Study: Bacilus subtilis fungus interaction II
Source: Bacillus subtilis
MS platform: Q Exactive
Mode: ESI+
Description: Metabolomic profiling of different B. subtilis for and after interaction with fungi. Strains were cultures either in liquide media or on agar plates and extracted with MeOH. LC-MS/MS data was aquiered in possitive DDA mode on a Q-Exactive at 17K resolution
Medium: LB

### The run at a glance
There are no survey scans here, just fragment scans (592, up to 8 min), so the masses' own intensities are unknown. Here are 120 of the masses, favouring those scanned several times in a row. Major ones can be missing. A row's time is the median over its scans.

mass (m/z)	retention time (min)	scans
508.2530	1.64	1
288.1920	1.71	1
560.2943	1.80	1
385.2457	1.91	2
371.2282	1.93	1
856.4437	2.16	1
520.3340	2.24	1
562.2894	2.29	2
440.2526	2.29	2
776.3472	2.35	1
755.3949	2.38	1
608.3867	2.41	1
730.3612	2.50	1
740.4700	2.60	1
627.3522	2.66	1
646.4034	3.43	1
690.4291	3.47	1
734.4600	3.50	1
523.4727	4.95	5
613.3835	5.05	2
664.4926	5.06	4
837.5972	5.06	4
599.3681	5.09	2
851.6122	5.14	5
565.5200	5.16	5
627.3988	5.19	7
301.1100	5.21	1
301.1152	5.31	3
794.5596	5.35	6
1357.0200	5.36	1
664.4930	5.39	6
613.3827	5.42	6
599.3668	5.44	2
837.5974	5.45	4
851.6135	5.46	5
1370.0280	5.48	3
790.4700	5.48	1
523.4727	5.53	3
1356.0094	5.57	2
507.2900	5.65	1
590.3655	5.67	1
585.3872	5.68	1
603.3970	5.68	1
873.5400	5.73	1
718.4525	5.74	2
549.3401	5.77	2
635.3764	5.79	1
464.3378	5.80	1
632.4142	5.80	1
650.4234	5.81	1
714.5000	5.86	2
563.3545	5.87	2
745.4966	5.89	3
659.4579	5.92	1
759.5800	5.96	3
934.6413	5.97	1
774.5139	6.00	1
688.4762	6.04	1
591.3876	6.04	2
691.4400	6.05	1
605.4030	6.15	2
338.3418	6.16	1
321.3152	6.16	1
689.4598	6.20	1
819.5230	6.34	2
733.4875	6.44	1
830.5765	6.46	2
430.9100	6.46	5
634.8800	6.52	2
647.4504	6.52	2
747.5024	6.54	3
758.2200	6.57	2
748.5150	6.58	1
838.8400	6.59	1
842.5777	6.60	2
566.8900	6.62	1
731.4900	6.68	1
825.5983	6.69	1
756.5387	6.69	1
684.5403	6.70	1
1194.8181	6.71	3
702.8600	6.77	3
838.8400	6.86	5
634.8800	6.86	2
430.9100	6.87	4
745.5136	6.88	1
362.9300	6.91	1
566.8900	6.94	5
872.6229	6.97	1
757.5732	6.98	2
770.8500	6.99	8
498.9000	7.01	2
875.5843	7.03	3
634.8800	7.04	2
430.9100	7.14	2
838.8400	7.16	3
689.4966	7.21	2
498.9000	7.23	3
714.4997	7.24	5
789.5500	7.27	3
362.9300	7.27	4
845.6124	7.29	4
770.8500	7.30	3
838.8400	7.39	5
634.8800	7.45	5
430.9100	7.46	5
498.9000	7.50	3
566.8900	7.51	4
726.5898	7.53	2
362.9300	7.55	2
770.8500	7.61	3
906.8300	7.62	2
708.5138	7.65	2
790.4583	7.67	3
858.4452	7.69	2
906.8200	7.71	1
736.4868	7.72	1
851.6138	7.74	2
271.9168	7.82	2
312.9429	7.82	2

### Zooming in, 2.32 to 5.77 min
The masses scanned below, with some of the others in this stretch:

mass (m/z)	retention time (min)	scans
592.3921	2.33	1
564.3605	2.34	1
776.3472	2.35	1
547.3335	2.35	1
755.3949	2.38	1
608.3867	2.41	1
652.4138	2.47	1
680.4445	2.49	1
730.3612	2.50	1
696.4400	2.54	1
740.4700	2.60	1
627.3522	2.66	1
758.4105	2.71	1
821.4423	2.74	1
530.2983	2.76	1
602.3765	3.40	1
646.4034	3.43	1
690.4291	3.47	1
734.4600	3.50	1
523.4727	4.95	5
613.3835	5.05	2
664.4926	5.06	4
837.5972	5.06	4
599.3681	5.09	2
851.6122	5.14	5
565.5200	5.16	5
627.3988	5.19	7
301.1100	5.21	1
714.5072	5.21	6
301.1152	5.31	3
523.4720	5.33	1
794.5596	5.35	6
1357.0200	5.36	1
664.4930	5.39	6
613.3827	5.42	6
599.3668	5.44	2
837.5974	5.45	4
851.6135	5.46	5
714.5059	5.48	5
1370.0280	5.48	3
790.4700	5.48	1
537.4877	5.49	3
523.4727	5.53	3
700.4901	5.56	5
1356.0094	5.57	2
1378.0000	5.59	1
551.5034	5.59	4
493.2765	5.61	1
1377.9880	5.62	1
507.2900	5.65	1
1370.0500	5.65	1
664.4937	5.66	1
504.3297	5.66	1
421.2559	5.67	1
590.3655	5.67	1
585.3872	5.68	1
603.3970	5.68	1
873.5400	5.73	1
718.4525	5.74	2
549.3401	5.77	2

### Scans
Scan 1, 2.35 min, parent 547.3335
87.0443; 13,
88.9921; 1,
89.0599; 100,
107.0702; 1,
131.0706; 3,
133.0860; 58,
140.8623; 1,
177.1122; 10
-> Likely dodecaethylene glycol, OCCOCCOCCOCCOCCOCCOCCOCCOCCOCCOCCOCCO (C24H50O13, [M+H]+).
Peaks: 87.0443 = C4H7O2+; 89.0599 = C4H9O2+ (piece *CCOCCO); 133.0860 = C6H13O3+ (piece *CCOCCOCCO); 177.1122 = C8H17O4+ (piece *CCOCCOCCOCCO)
Candidates for C24H50O13 [M+H]+, with the chance of each: dodecaethylene glycol, OCCOCCOCCOCCOCCOCCOCCOCCOCCOCCOCCOCCO 0.84; not listed 0.16

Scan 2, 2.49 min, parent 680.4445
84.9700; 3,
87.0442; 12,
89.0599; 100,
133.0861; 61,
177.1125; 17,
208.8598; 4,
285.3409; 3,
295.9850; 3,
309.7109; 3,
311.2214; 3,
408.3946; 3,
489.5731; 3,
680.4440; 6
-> Ion C30H66NO15+, likely [M+NH4]+ of C30H62O15; structure open. Class: Organooxygen compounds.
Peaks: 87.0442 = C4H7O2+; 89.0599 = C4H9O2+; 133.0861 = C6H13O3+; 177.1125 = C8H17O4+; 680.4440 = C30H66NO15+ precursor
Candidates for C30H62O15 [M+NH4]+, with the chance of each: CCOCCOCCOCCOCCOCCOCCOCCOCCOCCOCCOCCOCCOCCOCCO 0.43; OCCOCCOCCOCCOCCOCCOCCCCOCCOCCOCCOCCOCCOCCOCCO 0.17; not listed 0.40

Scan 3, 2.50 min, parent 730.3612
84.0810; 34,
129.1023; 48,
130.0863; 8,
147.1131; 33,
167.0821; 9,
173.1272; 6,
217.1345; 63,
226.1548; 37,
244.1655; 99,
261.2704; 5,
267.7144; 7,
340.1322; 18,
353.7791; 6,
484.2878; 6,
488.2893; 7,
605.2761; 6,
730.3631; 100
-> Ion C35H52N7O8S+, likely [M+H]+ of C35H51N7O8S; structure open.
Peaks: 84.0810 = C5H10N+; 129.1023 = C6H13N2O+; 130.0863 = C6H12NO2+; 147.1131 = C6H15N2O2+; 167.0821 = C8H11N2O2+; 217.1345 = C13H17N2O+; 226.1548 = C11H20N3O2+; 244.1655 = C11H22N3O3+; 605.2761 = C28H41N6O7S+; 730.3631 = C35H52N7O8S+ precursor
Candidates for C35H51N7O8S [M+H]+, with the chance of each: CSCCC(NC(=O)C1CCC(=O)N1)C(=O)N1CCCC1C(=O)NC(Cc1ccccc1)C(=O)N1CCCC1C(=O)NC(CCCCN)C(=O)O (in silico) 0.20; not listed 0.80

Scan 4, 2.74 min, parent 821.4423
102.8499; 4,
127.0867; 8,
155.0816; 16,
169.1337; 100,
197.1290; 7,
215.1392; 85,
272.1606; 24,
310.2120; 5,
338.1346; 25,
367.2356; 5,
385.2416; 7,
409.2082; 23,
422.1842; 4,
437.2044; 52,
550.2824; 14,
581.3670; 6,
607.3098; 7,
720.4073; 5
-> Ion C38H61N8O12+, likely [M+H]+ of C38H60N8O12; structure open.
Peaks: 127.0867 = C6H11N2O+; 155.0816 = C7H11N2O2+; 169.1337 = C9H17N2O+; 197.1290 = C10H17N2O2+; 215.1392 = C10H19N2O3+; 272.1606 = C12H22N3O4+; 310.2120 = C16H28N3O3+; 338.1346 = C15H20N3O6+
Candidates for C38H60N8O12 [M+H]+, with the chance of each: CC(C)CC(NC(=O)C(NC(=O)C1CCCN1C(=O)C(CCC(=O)O)NC(=O)C1CCC(=O)N1)C(C)C)C(=O)NCC(=O)N1CCCC1C(=O)NC(C(=O)O)C(C)C (in silico) 0.20; not listed 0.80

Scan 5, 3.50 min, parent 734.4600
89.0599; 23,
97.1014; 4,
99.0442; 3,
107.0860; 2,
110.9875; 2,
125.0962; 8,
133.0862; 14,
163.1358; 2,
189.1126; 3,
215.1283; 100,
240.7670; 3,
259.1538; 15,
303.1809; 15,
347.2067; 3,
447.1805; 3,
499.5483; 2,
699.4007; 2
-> By mass alone: 133.0862 C6H13O3+, 89.0599 C4H9O2+. Commonly read as 89.0599 (polyethylene glycol unit), though other structures fit. Ranked ion formulas (unconfirmed): C37H69NO11P+ 0.21. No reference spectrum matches.

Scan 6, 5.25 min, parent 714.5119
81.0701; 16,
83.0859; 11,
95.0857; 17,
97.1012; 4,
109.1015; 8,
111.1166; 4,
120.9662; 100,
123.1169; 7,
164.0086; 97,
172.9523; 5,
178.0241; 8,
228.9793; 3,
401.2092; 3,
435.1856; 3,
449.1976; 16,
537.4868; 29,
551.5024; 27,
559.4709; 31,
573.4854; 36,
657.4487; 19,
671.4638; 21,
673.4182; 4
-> By mass alone: 123.1169 C9H15+, 109.1015 C8H13+, 95.0857 C7H11+, 83.0859 C6H11+, 81.0701 C6H9+. No confident formula. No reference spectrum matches.

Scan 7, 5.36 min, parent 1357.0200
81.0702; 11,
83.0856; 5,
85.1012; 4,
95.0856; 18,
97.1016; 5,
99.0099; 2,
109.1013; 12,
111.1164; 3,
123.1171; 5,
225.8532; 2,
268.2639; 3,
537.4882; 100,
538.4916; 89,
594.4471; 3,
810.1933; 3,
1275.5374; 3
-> By mass alone: 109.1013 C8H13+, 95.0856 C7H11+, 81.0702 C6H9+. No confident formula. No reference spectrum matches.

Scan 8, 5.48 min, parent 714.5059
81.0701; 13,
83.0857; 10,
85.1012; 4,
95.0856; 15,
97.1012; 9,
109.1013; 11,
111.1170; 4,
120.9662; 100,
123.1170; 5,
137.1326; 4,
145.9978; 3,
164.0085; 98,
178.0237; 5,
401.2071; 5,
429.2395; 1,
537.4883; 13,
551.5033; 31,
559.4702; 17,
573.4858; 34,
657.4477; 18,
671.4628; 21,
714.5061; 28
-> Ion formula C37H74NNaO8P+; adduct and structure open. Class: Glycerophospholipids.
Peaks: 81.0701 = C6H9+; 83.0857 = C6H11+; 85.1012 = C6H13+; 95.0856 = C7H11+; 97.1012 = C7H13+; 109.1013 = C8H13+; 123.1170 = C9H15+; 164.0085 = C2H8NNaO4P+; 178.0237 = C3H10NNaO4P+; 401.2071 = C18H35NaO6P+; 573.4858 = C35H66NaO4+; 657.4477 = C34H67NaO8P+ (C3H7N lost); 671.4628 = C35H69NaO8P+ (C2H5N lost); 714.5061 = C37H74NNaO8P+ precursor

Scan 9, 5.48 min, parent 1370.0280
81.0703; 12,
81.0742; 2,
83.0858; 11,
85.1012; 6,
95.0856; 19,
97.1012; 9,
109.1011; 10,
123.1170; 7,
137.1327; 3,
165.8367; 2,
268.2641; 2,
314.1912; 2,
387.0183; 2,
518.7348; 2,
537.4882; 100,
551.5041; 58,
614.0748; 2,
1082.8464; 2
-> By mass alone: 123.1170 C9H15+, 109.1011 C8H13+, 97.1012 C7H13+, 95.0856 C7H11+, 85.1012 C6H13+, 83.0858 C6H11+, 81.0703 C6H9+. No confident formula. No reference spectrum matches.

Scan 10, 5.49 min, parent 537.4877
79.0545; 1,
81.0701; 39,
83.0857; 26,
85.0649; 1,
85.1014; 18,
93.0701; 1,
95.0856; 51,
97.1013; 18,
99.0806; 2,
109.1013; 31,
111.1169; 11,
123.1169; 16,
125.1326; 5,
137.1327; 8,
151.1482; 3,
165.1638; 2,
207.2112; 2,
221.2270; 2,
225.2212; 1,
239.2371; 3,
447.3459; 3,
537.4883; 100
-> Ranked ion formulas (unconfirmed): C34H65O4+ 0.89. Under C34H65O4+: fragments: 239.2371 C16H31O+, 207.2112 C15H27+, 151.1482 C11H19+, 137.1327 C10H17+, 125.1326 C9H17+, 123.1169 C9H15+, 111.1169 C8H15+, 109.1013 C8H13+, 97.1013 C7H13+, 95.0856 C7H11+, 85.1014 C6H13+, 83.0857 C6H11+, 81.0701 C6H9+. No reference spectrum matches.

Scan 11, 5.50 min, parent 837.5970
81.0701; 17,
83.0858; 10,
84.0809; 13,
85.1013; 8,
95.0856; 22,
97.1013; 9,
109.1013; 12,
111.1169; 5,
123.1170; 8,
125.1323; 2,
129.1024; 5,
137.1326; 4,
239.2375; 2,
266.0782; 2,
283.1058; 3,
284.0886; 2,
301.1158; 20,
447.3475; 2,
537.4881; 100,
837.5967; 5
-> Ion C43H86N2O11P+, likely [M+H]+ of C43H85N2O11P; structure open.
Peaks: 81.0701 = C6H9+; 83.0858 = C6H11+; 84.0809 = C5H10N+; 85.1013 = C6H13+; 95.0856 = C7H11+; 97.1013 = C7H13+; 109.1013 = C8H13+; 111.1169 = C8H15+; 123.1170 = C9H15+; 129.1024 = C6H13N2O+; 137.1326 = C10H17+; 537.4881 = C34H65O4+; 837.5967 = C43H86N2O11P+ precursor
Candidates for C43H85N2O11P [M+H]+, with the chance of each: CCCCCCCCCCCCCCCC(=O)OC(COC(=O)CCCCCCCCCCCCCC)COP(=O)(O)OCC(O)COC(=O)C(N)CCCCN 0.17; CCCCCCCCCCCCCCCC(=O)OCC(COP(=O)(O)OCC(O)COC(=O)C(N)CCCCN)OC(=O)CCCCCCCCCCCCCC (in silico) 0.06; not listed 0.77

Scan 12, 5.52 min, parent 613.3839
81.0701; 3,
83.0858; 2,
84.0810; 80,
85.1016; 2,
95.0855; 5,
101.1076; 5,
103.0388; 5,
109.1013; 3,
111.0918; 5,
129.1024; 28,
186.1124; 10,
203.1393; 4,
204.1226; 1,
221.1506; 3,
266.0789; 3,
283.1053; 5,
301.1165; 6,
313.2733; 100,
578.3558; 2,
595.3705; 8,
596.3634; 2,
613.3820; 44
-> By mass alone: 111.0918 C6H11N2+, 103.0388 C4H7O3+, 101.1076 C5H13N2+, 84.0810 C5H10N+. Commonly read as 84.0810 (lysine or pipecolate immonium), though other structures fit. Ranked ion formulas (unconfirmed): C33H54N2NaO7+ 0.22. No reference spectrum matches.

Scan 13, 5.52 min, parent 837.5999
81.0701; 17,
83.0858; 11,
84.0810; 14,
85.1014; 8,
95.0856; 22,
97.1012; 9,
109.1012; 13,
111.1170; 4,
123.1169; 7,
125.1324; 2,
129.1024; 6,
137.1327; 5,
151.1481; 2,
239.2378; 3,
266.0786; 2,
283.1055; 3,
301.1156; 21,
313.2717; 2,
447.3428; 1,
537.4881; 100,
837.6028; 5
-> Ion C43H86N2O11P+, likely [M+H]+ of C43H85N2O11P; structure open.
Peaks: 81.0701 = C6H9+; 83.0858 = C6H11+; 84.0810 = C5H10N+; 85.1014 = C6H13+; 95.0856 = C7H11+; 97.1012 = C7H13+; 109.1012 = C8H13+; 111.1170 = C8H15+; 123.1169 = C9H15+; 129.1024 = C6H13N2O+; 137.1327 = C10H17+; 537.4881 = C34H65O4+; 837.6028 = C43H86N2O11P+ precursor
Candidates for C43H85N2O11P [M+H]+, with the chance of each: CCCCCCCCCCCCCCCC(=O)OC(COC(=O)CCCCCCCCCCCCCC)COP(=O)(O)OCC(O)COC(=O)C(N)CCCCN 0.17; CCCCCCCCCCCCCCCC(=O)OCC(COP(=O)(O)OCC(O)COC(=O)C(N)CCCCN)OC(=O)CCCCCCCCCCCCCC (in silico) 0.06; not listed 0.77

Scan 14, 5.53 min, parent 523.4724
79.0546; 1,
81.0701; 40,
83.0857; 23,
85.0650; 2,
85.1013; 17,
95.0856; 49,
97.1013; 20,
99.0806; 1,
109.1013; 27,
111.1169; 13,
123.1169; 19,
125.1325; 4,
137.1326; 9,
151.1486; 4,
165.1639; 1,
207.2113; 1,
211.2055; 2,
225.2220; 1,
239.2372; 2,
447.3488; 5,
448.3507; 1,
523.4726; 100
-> Ion formula probably C33H63O4+.
Peaks: 81.0701 = C6H9+; 83.0857 = C6H11+; 85.1013 = C6H13+; 95.0856 = C7H11+; 97.1013 = C7H13+; 109.1013 = C8H13+; 111.1169 = C8H15+; 123.1169 = C9H15+; 125.1325 = C9H17+; 137.1326 = C10H17+; 151.1486 = C11H19+; 211.2055 = C14H27O+; 239.2372 = C16H31O+; 523.4726 = C33H63O4+ precursor

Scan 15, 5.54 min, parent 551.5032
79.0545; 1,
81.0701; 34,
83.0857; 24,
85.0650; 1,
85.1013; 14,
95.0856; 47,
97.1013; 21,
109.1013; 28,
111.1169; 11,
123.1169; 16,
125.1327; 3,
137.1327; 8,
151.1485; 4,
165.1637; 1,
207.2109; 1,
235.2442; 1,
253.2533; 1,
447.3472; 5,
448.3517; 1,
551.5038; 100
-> Ion formula probably C35H67O4+.
Peaks: 81.0701 = C6H9+; 83.0857 = C6H11+; 85.1013 = C6H13+; 95.0856 = C7H11+; 97.1013 = C7H13+; 109.1013 = C8H13+; 111.1169 = C8H15+; 123.1169 = C9H15+; 125.1327 = C9H17+; 137.1327 = C10H17+; 151.1485 = C11H19+; 551.5038 = C35H67O4+ precursor

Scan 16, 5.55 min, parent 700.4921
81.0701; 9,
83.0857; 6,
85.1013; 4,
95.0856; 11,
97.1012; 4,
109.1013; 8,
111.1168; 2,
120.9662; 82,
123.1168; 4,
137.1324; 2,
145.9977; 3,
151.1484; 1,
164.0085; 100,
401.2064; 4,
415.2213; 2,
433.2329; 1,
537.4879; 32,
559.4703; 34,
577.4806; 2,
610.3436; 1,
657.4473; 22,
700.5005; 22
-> Ion C36H72NNaO8P+, likely [M+Na]+ of C36H72NO8P; structure open.
Peaks: 81.0701 = C6H9+; 83.0857 = C6H11+; 95.0856 = C7H11+; 109.1013 = C8H13+; 123.1168 = C9H15+; 164.0085 = C2H8NNaO4P+; 401.2064 = C18H35NaO6P+; 559.4703 = C34H64NaO4+; 657.4473 = C34H67NaO8P+ (C2H5N lost)

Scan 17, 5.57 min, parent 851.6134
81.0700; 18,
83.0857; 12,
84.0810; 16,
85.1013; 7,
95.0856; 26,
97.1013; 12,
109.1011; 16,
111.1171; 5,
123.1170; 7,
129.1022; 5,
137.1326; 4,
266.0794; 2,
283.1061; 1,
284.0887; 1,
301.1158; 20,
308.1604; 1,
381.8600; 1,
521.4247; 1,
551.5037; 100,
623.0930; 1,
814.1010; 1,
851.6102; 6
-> Ion C44H88N2O11P+, likely [M+H]+ of C44H87N2O11P; structure open.
Peaks: 81.0700 = C6H9+; 83.0857 = C6H11+; 84.0810 = C5H10N+; 85.1013 = C6H13+; 95.0856 = C7H11+; 97.1013 = C7H13+; 109.1011 = C8H13+; 111.1171 = C8H15+; 123.1170 = C9H15+; 129.1022 = C6H13N2O+; 137.1326 = C10H17+; 551.5037 = C35H67O4+; 851.6102 = C44H88N2O11P+ precursor
Candidates for C44H87N2O11P [M+H]+, with the chance of each: CCC(C)CCCCCCCCCCCCC(=O)OCC(COP(=O)(O)OCC(O)COC(=O)C(N)CCCCN)OC(=O)CCCCCCCCCCC(C)CC 0.29; CCCCCCCCCCCCCCCC(=O)OCC(COP(=O)(O)OCC(O)COC(=O)C(N)CCCCN)OC(=O)CCCCCCCCCCCCCCC 0.17; CCCCCCCCCCCCCCCCC(=O)OCC(COP(=O)(O)OCC(O)COC(=O)C(N)CCCCN)OC(=O)CCCCCCCCCCCCCC 0.13; not listed 0.41

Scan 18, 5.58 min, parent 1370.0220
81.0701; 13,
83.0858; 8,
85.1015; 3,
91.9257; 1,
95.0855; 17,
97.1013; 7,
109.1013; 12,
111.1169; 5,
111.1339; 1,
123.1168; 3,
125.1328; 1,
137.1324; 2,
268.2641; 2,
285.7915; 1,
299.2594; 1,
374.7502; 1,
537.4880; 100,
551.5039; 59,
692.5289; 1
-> By mass alone: 109.1013 C8H13+, 97.1013 C7H13+, 95.0855 C7H11+, 83.0858 C6H11+, 81.0701 C6H9+. No confident formula. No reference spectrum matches.

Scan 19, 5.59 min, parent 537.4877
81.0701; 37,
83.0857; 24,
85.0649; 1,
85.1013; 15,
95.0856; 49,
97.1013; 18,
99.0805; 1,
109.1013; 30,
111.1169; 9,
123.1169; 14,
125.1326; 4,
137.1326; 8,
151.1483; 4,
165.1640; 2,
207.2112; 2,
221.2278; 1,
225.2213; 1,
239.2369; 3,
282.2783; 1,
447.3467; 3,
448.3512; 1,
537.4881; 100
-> Ranked ion formulas (unconfirmed): C34H65O4+ 0.87. Under C34H65O4+: assigned ions: 239.2369 C16H31O+, 165.1640 C12H21+, 151.1483 C11H19+, 137.1326 C10H17+, 125.1326 C9H17+, 123.1169 C9H15+, 111.1169 C8H15+, 109.1013 C8H13+, 97.1013 C7H13+, 95.0856 C7H11+, 85.1013 C6H13+, 83.0857 C6H11+, 81.0701 C6H9+. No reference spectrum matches.

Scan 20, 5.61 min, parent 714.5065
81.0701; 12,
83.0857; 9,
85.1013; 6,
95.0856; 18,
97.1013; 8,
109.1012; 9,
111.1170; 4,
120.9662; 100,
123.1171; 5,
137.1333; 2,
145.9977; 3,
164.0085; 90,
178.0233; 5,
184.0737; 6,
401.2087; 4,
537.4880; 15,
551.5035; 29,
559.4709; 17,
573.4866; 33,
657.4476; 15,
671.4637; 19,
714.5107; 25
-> Ion formula C37H74NNaO8P+; adduct and structure open.
Peaks: 81.0701 = C6H9+; 83.0857 = C6H11+; 85.1013 = C6H13+; 95.0856 = C7H11+; 97.1013 = C7H13+; 109.1012 = C8H13+; 111.1170 = C8H15+; 123.1171 = C9H15+; 164.0085 = C2H8NNaO4P+; 178.0233 = C3H10NNaO4P+; 401.2087 = C18H35NaO6P+; 573.4866 = C35H66NaO4+; 657.4476 = C34H67NaO8P+ (C3H7N lost); 671.4637 = C35H69NaO8P+ (C2H5N lost); 714.5107 = C37H74NNaO8P+ precursor

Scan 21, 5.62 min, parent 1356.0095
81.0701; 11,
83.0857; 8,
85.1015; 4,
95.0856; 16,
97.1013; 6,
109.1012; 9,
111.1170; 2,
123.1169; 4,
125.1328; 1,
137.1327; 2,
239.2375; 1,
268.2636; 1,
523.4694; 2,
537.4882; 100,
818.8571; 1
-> Ion formula C72H145N2O16P2+; adduct and structure open. Another ion of the same compound would help confirm this. Much of the strong signal is not assigned to this ion.

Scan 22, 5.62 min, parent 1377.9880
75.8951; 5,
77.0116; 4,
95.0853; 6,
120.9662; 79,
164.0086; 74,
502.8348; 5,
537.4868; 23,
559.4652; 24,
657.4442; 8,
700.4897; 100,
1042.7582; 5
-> Ion formula C72H144N2NaO16P2+; adduct and structure open. Another ion of the same compound would help confirm this. Much of the strong signal is not assigned to this ion.

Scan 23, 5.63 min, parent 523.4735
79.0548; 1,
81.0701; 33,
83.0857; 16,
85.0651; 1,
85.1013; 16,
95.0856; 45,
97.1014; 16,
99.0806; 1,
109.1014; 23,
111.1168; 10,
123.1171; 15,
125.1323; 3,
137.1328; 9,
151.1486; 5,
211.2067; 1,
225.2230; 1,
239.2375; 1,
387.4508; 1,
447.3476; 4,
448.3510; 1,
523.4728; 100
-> Ion formula probably C33H63O4+.
Peaks: 81.0701 = C6H9+; 83.0857 = C6H11+; 85.1013 = C6H13+; 95.0856 = C7H11+; 97.1014 = C7H13+; 109.1014 = C8H13+; 111.1168 = C8H15+; 123.1171 = C9H15+; 125.1323 = C9H17+; 137.1328 = C10H17+; 151.1486 = C11H19+; 523.4728 = C33H63O4+ precursor

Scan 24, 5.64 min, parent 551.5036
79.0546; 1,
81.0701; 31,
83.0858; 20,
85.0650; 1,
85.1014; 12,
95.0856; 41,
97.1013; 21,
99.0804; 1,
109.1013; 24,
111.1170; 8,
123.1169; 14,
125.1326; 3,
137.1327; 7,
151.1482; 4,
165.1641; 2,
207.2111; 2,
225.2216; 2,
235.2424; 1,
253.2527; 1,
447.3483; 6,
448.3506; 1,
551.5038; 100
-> Ion formula probably C35H67O4+.
Peaks: 81.0701 = C6H9+; 83.0858 = C6H11+; 85.1014 = C6H13+; 95.0856 = C7H11+; 97.1013 = C7H13+; 109.1013 = C8H13+; 111.1170 = C8H15+; 123.1169 = C9H15+; 125.1326 = C9H17+; 137.1327 = C10H17+; 151.1482 = C11H19+; 165.1641 = C12H21+; 207.2111 = C15H27+; 225.2216 = C15H29O+; 551.5038 = C35H67O4+ precursor

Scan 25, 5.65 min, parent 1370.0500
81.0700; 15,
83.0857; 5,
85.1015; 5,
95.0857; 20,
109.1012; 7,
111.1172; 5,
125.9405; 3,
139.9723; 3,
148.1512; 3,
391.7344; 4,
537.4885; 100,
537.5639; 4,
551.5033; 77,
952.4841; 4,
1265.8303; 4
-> By mass alone: 109.1012 C8H13+, 95.0857 C7H11+, 83.0857 C6H11+, 81.0700 C6H9+. No confident formula. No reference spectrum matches.

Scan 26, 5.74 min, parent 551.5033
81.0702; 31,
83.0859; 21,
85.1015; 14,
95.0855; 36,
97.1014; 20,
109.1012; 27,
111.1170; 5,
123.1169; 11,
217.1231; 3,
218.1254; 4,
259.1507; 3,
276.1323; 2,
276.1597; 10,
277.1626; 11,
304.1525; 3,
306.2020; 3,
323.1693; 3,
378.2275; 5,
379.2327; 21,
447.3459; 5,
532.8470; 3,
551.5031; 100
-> Ion formula probably C35H67O4+.
Peaks: 81.0702 = C6H9+; 83.0859 = C6H11+; 85.1015 = C6H13+; 95.0855 = C7H11+; 97.1014 = C7H13+; 109.1012 = C8H13+; 111.1170 = C8H15+; 123.1169 = C9H15+; 551.5031 = C35H67O4+ precursor

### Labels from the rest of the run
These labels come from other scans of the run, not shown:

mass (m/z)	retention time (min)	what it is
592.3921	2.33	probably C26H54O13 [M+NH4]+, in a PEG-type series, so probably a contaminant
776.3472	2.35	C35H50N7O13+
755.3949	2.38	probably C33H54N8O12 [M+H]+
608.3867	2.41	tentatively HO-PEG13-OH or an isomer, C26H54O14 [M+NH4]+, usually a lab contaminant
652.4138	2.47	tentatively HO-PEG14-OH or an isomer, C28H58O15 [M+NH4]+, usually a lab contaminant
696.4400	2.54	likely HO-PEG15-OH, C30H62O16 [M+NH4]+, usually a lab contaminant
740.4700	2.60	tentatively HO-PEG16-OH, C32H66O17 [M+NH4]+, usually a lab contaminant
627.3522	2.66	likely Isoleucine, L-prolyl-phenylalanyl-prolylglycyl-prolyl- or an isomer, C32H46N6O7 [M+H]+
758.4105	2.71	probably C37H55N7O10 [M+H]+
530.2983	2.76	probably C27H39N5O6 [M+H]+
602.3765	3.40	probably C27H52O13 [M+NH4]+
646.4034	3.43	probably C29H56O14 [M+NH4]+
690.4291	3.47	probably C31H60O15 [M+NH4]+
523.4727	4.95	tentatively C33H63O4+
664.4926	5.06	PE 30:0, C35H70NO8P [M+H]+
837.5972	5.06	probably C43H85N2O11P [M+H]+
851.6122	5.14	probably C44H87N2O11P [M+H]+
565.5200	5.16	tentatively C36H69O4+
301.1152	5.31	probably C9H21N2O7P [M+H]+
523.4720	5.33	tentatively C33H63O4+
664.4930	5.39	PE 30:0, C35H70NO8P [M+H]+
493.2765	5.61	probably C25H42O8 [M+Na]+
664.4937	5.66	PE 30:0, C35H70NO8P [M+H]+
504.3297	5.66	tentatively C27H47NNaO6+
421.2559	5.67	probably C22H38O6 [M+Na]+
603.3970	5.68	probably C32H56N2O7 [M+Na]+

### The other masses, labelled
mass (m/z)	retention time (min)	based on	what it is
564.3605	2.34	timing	probably [M+NH4]+ of the molecule that gives 547.3335 (likely dodecaethylene glycol), usually a lab contaminant
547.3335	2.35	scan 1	likely dodecaethylene glycol, C24H50O13 [M+H]+, usually a lab contaminant
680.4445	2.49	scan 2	probably C30H62O15 [M+NH4]+, in a PEG-type series, so probably a contaminant
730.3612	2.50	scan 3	probably C35H51N7O8S [M+H]+
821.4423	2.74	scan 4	probably C38H60N8O12 [M+H]+
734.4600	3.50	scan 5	unlabelled
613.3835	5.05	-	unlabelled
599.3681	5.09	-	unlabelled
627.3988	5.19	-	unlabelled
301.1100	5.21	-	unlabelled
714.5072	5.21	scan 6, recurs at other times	unlabelled (perhaps background, or a peak's tail)
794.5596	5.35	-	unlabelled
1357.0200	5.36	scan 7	unlabelled
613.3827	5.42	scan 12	unlabelled
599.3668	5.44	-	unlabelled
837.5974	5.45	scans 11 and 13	probably C43H85N2O11P [M+H]+
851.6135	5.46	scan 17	probably C44H87N2O11P [M+H]+
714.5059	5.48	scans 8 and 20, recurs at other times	C37H74NNaO8P+ (perhaps background, or a peak's tail)
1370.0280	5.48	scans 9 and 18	unlabelled
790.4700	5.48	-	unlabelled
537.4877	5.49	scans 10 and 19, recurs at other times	unlabelled (perhaps background, or a peak's tail)
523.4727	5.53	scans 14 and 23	tentatively C33H63O4+
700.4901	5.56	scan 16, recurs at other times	probably C36H72NO8P [M+Na]+ (perhaps background, or a peak's tail)
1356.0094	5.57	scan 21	probably C72H145N2O16P2+ (the spectrum may be mixed)
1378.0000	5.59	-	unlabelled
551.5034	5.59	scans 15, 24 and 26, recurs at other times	tentatively C35H67O4+ (perhaps background, or a peak's tail)
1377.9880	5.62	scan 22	probably C72H144N2NaO16P2+ (the spectrum may be mixed)
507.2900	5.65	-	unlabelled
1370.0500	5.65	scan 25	unlabelled
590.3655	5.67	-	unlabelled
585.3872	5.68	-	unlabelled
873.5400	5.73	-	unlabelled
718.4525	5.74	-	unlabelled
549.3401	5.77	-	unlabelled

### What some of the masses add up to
- At 2.35 min, 2 masses probably come from one molecule, likely dodecaethylene glycol (C24H50O13), usually a lab contaminant: 547.3335 [M+H]+ and 564.3605 [M+NH4]+.